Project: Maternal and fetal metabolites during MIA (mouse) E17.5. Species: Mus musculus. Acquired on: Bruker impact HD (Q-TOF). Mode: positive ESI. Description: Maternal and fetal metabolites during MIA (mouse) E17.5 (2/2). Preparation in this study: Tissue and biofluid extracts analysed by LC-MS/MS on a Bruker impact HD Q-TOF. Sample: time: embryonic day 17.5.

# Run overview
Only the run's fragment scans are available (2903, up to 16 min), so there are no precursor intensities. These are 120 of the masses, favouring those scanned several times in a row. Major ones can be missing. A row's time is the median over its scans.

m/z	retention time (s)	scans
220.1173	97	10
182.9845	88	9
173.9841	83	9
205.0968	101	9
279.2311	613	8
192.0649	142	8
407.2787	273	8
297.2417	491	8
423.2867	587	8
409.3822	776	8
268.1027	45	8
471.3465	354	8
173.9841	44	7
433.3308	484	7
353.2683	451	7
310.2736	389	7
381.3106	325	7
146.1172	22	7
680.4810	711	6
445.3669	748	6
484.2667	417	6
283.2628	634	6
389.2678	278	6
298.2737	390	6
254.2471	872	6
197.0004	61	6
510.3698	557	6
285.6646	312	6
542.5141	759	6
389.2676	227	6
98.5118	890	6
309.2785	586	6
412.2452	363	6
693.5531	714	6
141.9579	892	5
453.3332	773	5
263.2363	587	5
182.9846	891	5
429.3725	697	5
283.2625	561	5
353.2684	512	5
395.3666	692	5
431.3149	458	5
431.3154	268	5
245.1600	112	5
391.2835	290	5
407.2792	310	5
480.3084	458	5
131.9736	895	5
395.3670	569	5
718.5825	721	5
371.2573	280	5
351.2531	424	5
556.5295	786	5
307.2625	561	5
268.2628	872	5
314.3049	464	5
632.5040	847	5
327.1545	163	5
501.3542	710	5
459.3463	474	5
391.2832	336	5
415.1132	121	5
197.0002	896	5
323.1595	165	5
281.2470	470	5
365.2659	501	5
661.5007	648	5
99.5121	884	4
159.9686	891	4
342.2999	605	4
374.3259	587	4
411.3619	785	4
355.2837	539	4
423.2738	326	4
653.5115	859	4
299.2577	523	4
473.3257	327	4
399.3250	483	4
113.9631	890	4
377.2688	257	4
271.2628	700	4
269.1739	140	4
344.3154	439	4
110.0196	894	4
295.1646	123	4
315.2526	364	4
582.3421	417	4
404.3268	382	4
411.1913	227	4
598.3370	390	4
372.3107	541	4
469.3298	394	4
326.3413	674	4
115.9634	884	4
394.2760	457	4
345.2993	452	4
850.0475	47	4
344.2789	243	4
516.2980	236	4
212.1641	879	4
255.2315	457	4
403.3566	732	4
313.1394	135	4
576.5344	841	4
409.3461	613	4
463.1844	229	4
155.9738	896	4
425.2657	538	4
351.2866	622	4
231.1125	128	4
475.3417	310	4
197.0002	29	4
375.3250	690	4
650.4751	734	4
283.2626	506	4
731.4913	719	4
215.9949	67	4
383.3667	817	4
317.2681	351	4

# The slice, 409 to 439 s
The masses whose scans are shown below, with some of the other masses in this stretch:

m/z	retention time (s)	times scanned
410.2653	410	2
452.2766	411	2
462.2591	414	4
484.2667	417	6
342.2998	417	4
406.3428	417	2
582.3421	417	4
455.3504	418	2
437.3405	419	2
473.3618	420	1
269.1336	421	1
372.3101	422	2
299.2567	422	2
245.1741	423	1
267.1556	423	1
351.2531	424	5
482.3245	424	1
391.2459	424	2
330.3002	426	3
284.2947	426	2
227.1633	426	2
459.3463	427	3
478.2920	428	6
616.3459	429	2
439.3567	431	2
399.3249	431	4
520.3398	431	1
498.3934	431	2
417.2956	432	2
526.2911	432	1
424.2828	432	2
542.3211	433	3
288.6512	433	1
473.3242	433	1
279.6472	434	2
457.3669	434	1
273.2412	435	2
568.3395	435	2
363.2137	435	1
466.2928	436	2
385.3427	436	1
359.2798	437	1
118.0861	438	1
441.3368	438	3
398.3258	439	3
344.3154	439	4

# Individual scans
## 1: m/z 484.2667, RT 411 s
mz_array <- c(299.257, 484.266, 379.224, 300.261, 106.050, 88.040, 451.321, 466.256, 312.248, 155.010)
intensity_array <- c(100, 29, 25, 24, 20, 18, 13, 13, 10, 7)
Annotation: A weak lead: LPS 15:0, C21H42NO9P, [M+H]+.
Annotated peaks:
- m/z 88.040 C3H6NO2+
- m/z 106.050 C3H8NO3+
- m/z 155.010 C3H8O5P+
- m/z 299.257 C18H35O3+
- m/z 379.224 C18H36O6P+
- m/z 466.256 C21H41NO8P+
- m/z 484.266 precursor

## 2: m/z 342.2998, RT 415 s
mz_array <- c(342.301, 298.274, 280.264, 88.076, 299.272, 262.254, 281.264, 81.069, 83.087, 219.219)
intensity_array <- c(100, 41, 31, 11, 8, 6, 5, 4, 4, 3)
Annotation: The ion is C20H40NO3+. A better scan would help confirm this.
Annotated peaks:
- m/z 81.069 C6H9+
- m/z 88.076 C4H10NO+
- m/z 298.274 C18H36NO2+
- m/z 342.301 precursor

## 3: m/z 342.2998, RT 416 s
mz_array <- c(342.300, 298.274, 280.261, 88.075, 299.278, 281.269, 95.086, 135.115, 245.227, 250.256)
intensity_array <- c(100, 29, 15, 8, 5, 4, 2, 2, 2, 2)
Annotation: C20H40NO3+; most likely C20H39NO3 as [M+H]+. No structure assigned.
Annotated peaks:
- m/z 88.075 C4H10NO+
- m/z 95.086 C7H11+
- m/z 280.261 C18H34NO+
- m/z 298.274 C18H36NO2+
- m/z 342.300 precursor
Ranked candidates for C20H39NO3 [M+H]+:
- 0.07 4-(2-aminoethyl)-2-(1-hydroxyethyl)hexadec-9-enoic acid, CCCCCCC=CCCCCC(CCN)CC(C(=O)O)C(C)O
- 0.05 CCCCCCC=CCCCC(CCC(C(=O)O)C(C)O)CNC
- 0.88 something else

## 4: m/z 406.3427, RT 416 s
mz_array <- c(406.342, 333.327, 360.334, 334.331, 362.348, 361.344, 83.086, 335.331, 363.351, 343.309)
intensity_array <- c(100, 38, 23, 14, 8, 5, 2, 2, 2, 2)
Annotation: C24H44N3O2+; most likely C24H43N3O2 as [M+H]+. No structure assigned. Likely class: Carboxylic acids and derivatives.
Annotated peaks:
- m/z 83.086 C6H11+
- m/z 333.327 C22H41N2+
- m/z 343.309 C23H39N2+
- m/z 360.334 C23H42N3+
- m/z 361.344 C23H43N3+•
- m/z 406.342 precursor

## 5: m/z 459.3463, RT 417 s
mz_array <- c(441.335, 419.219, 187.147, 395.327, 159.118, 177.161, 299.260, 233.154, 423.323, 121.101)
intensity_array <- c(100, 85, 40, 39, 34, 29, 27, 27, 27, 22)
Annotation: C29H47O4+; most likely C29H46O4 as [M+H]+. No structure assigned.

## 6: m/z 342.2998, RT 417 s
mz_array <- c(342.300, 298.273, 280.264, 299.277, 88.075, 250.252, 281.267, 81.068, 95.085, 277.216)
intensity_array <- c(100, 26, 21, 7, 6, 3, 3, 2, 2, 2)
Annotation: The ion is C20H40NO3+. A better scan would help confirm this.
Annotated peaks:
- m/z 88.075 C4H10NO+
- m/z 95.085 C7H11+
- m/z 250.252 C17H32N+
- m/z 298.273 C18H36NO2+
- m/z 342.300 precursor

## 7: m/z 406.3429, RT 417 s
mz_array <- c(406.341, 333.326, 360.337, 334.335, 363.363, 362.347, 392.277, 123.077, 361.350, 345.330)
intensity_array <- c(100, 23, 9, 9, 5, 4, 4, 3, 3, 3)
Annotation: The ion is C24H44N3O2+. A better scan would help confirm this.

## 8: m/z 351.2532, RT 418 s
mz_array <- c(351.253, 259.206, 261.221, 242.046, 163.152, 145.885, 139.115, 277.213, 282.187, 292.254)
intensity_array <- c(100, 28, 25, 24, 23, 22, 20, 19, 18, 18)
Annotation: Tentative composition C21H35O4+. Some main peaks are unassigned, so the spectrum may be mixed.

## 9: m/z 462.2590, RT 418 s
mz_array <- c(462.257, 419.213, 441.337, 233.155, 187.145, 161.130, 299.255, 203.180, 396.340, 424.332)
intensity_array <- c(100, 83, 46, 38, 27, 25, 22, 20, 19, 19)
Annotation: Tentative composition C24H36N3O6+.

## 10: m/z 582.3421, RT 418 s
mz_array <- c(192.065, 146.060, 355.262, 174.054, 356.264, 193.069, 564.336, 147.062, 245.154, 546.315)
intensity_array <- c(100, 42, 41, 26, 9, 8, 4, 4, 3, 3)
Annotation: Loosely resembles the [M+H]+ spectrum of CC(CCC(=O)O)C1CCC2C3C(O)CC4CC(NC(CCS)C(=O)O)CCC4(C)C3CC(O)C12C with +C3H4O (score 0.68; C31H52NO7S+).

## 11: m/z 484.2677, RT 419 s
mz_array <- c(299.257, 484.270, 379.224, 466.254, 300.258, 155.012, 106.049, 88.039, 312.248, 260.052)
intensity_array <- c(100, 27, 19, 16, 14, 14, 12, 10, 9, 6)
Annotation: A weak lead: LPS 15:0, C21H42NO9P, [M+H]+.
Annotated peaks:
- m/z 88.039 C3H6NO2+
- m/z 106.049 C3H8NO3+
- m/z 260.052 C6H15NO8P+
- m/z 299.257 C18H35O3+
- m/z 379.224 C18H36O6P+
- m/z 466.254 C21H41NO8P+
- m/z 484.270 precursor

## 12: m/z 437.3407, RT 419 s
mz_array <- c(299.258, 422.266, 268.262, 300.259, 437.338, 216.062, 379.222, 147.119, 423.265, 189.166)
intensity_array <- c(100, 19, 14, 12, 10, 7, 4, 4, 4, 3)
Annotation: Formula candidates: C22H49N2O4S+, score 0.16.

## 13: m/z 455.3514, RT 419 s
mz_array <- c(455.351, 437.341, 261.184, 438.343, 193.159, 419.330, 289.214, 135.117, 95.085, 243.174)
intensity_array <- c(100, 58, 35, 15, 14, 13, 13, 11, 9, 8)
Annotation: The ion is C30H47O3+. Likely class: Prenol lipids.
Annotated peaks:
- m/z 95.085 C7H11+
- m/z 135.117 C10H15+
- m/z 243.174 C17H23O+
- m/z 261.184 C17H25O2+
- m/z 289.214 C19H29O2+
- m/z 419.330 C30H43O+
- m/z 437.341 C30H45O2+
- m/z 455.351 precursor

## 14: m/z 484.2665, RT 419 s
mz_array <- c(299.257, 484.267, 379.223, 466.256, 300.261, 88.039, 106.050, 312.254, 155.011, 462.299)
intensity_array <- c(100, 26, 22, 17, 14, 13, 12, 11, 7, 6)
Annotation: A weak lead: LPS 15:0, C21H42NO9P, [M+H]+.
Annotated peaks:
- m/z 88.039 C3H6NO2+
- m/z 106.050 C3H8NO3+
- m/z 299.257 C18H35O3+
- m/z 312.254 C18H34NO3+
- m/z 379.223 C18H36O6P+
- m/z 466.256 C21H41NO8P+
- m/z 484.267 precursor

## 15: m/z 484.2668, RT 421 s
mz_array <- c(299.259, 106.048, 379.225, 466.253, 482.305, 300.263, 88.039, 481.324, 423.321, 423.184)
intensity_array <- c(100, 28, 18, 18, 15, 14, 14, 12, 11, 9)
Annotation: Tentative composition C21H43NO9P+.

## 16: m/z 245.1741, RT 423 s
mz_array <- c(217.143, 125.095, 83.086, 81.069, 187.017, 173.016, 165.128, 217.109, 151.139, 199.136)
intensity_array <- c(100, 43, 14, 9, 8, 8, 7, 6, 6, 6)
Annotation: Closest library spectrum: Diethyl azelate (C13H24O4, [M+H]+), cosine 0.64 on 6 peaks; too weak to name it. Formula candidates: C13H25O4+, score 0.53. The first would be C13H24O4 as [M+H]+. Under C13H25O4+: fragment formulas: 217.143 C11H21O4+, 165.128 C11H17O+, 125.095 C8H13O+, 83.086 C6H11+, 81.069 C6H9+. Mass differences fit C2H4 to 217.143.

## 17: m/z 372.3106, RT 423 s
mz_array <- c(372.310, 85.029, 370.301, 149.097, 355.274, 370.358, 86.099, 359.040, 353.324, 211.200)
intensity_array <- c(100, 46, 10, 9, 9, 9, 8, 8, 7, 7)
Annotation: The ion is C21H42NO4+. A better scan would help confirm this.

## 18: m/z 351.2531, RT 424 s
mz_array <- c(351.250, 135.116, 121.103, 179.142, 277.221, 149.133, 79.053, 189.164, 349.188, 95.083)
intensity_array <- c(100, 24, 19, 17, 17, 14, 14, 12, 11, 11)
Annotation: Tentative composition C21H35O4+.

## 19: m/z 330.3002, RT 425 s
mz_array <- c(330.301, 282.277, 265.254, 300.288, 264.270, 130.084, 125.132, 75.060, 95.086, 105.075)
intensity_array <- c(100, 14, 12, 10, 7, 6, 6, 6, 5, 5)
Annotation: Mass differences fit CH2O to 300.288. Small ions: 125.132 C9H17+, 95.086 C7H11+.

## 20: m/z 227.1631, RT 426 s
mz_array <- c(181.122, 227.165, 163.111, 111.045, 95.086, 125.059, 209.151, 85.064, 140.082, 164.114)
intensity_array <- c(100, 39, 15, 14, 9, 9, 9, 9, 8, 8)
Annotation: Tentative composition C13H23O3+. This spectrum alone may not be enough to confirm it.
Annotated peaks:
- m/z 85.064 C5H9O+
- m/z 95.086 C7H11+
- m/z 125.059 C7H9O2+
- m/z 163.111 C11H15O+
- m/z 181.122 C11H17O2+
- m/z 227.165 precursor

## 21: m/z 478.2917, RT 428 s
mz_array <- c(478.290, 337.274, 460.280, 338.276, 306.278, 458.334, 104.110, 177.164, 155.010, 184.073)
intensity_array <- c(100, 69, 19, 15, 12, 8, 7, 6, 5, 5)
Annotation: The ion is C23H45NO7P+. Likely class: Glycerophospholipids.
Annotated peaks:
- m/z 155.010 C3H8O5P+
- m/z 184.073 C5H15NO4P+
- m/z 306.278 C20H36NO+
- m/z 337.274 C21H37O3+
- m/z 460.280 C23H43NO6P+
- m/z 478.290 precursor

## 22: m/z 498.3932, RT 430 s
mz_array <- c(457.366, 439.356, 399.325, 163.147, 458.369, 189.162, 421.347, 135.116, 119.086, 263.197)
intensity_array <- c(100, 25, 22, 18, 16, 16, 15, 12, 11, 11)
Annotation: The ion is C32H52NO3+. This ion alone may not settle the call.
Annotated peaks:
- m/z 119.086 C9H11+
- m/z 135.116 C10H15+
- m/z 163.147 C12H19+
- m/z 399.325 C27H43O2+
- m/z 439.356 C30H47O2+
- m/z 457.366 C30H49O3+

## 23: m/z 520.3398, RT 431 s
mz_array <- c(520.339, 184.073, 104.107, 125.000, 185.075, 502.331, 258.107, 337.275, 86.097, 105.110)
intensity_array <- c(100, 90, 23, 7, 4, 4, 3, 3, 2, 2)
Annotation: Level 3: LPC 18:2 | C26H50NO7P | [M+H]+.
Annotated peaks:
- m/z 104.107 C5H14NO+
- m/z 125.000 C2H6O4P+
- m/z 184.073 C5H15NO4P+
- m/z 520.339 precursor

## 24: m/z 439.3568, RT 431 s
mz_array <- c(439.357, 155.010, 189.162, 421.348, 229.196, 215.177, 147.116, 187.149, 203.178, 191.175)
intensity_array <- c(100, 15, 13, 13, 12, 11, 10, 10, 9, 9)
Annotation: The ion is C30H47O2+.

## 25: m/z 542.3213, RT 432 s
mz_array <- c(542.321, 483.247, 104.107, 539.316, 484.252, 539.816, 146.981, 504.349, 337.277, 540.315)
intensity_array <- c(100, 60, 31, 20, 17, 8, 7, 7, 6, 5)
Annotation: Comes out with scan 23, and the two masses fit one molecule, C26H50NO7P, as [M+H]+ there and [M+Na]+ here. So this ion is probably C26H50NNaO7P+.
Annotated peaks:
- m/z 104.107 C5H14NO+
- m/z 146.981 C2H5NaO4P+
- m/z 483.247 C23H41NaO7P+
- m/z 542.321 precursor

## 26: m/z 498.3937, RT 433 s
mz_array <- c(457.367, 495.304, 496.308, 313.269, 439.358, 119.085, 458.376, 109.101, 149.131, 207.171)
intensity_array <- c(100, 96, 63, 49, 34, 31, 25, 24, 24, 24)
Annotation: Tentative composition C32H52NO3+.

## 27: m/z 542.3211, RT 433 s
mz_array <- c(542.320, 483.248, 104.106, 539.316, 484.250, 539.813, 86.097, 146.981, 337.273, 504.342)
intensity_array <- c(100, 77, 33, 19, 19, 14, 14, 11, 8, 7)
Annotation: Comes out with scan 23, and together they fit one molecule, C26H50NO7P, as [M+H]+ there and [M+Na]+ here. The ion is then C26H50NNaO7P+.
Annotated peaks:
- m/z 104.106 C5H14NO+
- m/z 146.981 C2H5NaO4P+
- m/z 337.273 C21H37O3+
- m/z 483.248 C23H41NaO7P+
- m/z 542.320 precursor

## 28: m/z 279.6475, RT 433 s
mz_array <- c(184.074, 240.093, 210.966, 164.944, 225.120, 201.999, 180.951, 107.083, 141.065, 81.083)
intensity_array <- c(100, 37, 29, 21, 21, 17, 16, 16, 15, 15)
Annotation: Not annotated.

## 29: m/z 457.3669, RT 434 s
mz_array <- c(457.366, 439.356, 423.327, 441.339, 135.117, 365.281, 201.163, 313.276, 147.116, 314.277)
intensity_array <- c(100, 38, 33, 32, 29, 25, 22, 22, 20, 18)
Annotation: The ion is C30H49O3+.

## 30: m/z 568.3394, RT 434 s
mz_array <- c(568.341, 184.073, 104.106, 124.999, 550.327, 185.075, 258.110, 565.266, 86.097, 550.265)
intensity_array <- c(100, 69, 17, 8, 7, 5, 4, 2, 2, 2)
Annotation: lysophosphatidylcholine; LPC 22:6; C30H50NO7P; [M+H]+.
Annotated peaks:
- m/z 104.106 C5H14NO+
- m/z 124.999 C2H6O4P+
- m/z 184.073 C5H15NO4P+
- m/z 258.110 C15H16NO3+
- m/z 550.327 C30H49NO6P+
- m/z 568.341 precursor

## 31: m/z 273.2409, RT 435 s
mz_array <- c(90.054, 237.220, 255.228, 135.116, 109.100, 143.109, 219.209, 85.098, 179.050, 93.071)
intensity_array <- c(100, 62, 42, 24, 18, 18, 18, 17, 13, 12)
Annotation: Tentative composition C16H33O3+. This ion alone may not settle the call.

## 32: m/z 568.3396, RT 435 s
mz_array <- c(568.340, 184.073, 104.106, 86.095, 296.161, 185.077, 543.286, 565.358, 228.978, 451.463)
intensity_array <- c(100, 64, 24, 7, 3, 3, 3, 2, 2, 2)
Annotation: lysophosphatidylcholine; LPC 22:6; C30H50NO7P; [M+H]+. The chain is known only by its carbons and double bonds.
Annotated peaks:
- m/z 86.095 C5H12N+
- m/z 104.106 C5H14NO+
- m/z 184.073 C5H15NO4P+
- m/z 296.161 C12H27NO5P+
- m/z 568.340 precursor

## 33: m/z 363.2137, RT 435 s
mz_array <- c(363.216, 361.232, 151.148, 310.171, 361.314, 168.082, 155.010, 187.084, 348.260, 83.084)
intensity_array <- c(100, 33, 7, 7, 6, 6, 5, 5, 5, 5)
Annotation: Small ions: 151.148 C11H19+.

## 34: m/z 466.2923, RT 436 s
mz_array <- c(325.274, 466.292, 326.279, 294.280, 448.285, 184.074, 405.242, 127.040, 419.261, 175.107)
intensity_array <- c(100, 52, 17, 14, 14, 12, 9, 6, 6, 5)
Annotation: The ion is C22H45NO7P+. Likely class: Glycerophospholipids.
Annotated peaks:
- m/z 325.274 C20H37O3+
- m/z 466.292 precursor

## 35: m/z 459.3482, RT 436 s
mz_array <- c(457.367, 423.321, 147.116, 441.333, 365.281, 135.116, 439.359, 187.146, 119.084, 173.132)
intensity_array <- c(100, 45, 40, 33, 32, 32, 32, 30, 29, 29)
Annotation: The ion is C29H47O4+. A better scan would help confirm this. Some main peaks are unassigned, so the spectrum may be mixed.

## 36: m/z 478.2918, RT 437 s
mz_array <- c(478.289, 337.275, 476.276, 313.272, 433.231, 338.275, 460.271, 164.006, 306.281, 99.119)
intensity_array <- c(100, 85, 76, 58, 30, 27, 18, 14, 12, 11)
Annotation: Tentative composition C23H45NO7P+.

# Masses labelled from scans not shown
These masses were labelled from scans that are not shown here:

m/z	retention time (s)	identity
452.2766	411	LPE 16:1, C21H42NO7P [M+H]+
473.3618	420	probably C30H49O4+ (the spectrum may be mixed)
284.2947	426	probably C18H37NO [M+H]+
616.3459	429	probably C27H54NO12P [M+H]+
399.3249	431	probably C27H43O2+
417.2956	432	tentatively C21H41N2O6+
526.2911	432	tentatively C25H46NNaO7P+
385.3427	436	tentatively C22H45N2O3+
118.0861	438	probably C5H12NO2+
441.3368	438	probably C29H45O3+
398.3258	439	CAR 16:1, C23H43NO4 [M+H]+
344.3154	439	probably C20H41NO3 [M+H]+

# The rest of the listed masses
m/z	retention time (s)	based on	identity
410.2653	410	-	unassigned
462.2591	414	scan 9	tentatively C24H36N3O6+
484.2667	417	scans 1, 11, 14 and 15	tentatively LPS 15:0, C21H42NO9P [M+H]+
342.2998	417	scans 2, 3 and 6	probably C20H39NO3 [M+H]+
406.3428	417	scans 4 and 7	probably C24H43N3O2 [M+H]+
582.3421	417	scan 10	unassigned
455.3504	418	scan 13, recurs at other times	C30H47O3+ (perhaps background, or a peak's tail)
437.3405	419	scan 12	unassigned
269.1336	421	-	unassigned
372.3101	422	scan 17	probably C21H42NO4+
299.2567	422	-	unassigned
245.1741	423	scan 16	unassigned
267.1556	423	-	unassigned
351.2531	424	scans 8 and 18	tentatively C21H35O4+ (the spectrum may be mixed)
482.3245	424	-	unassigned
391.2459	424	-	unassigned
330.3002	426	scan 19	unassigned
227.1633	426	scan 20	tentatively C13H23O3+
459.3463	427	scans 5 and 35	probably C29H46O4 [M+H]+
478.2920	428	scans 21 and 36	C23H45NO7P+
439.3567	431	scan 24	probably C30H47O2+
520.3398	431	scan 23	LPC 18:2, C26H50NO7P [M+H]+
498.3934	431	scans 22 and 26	probably C32H52NO3+
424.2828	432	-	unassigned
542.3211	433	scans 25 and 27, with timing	probably [M+Na]+ of the molecule that gives 520.3398 (LPC 18:2)
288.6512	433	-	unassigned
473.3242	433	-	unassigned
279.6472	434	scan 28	unassigned
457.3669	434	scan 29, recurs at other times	probably C30H49O3+ (perhaps background, or a peak's tail)
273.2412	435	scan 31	tentatively C16H33O3+
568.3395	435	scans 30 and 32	LPC 22:6, C30H50NO7P [M+H]+
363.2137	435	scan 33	unassigned
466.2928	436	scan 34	C22H45NO7P+
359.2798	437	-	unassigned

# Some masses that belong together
- At 431 s, 2 masses probably come from one molecule, LPC 18:2 (C26H50NO7P): 520.3398 [M+H]+ and 542.3211 [M+Na]+.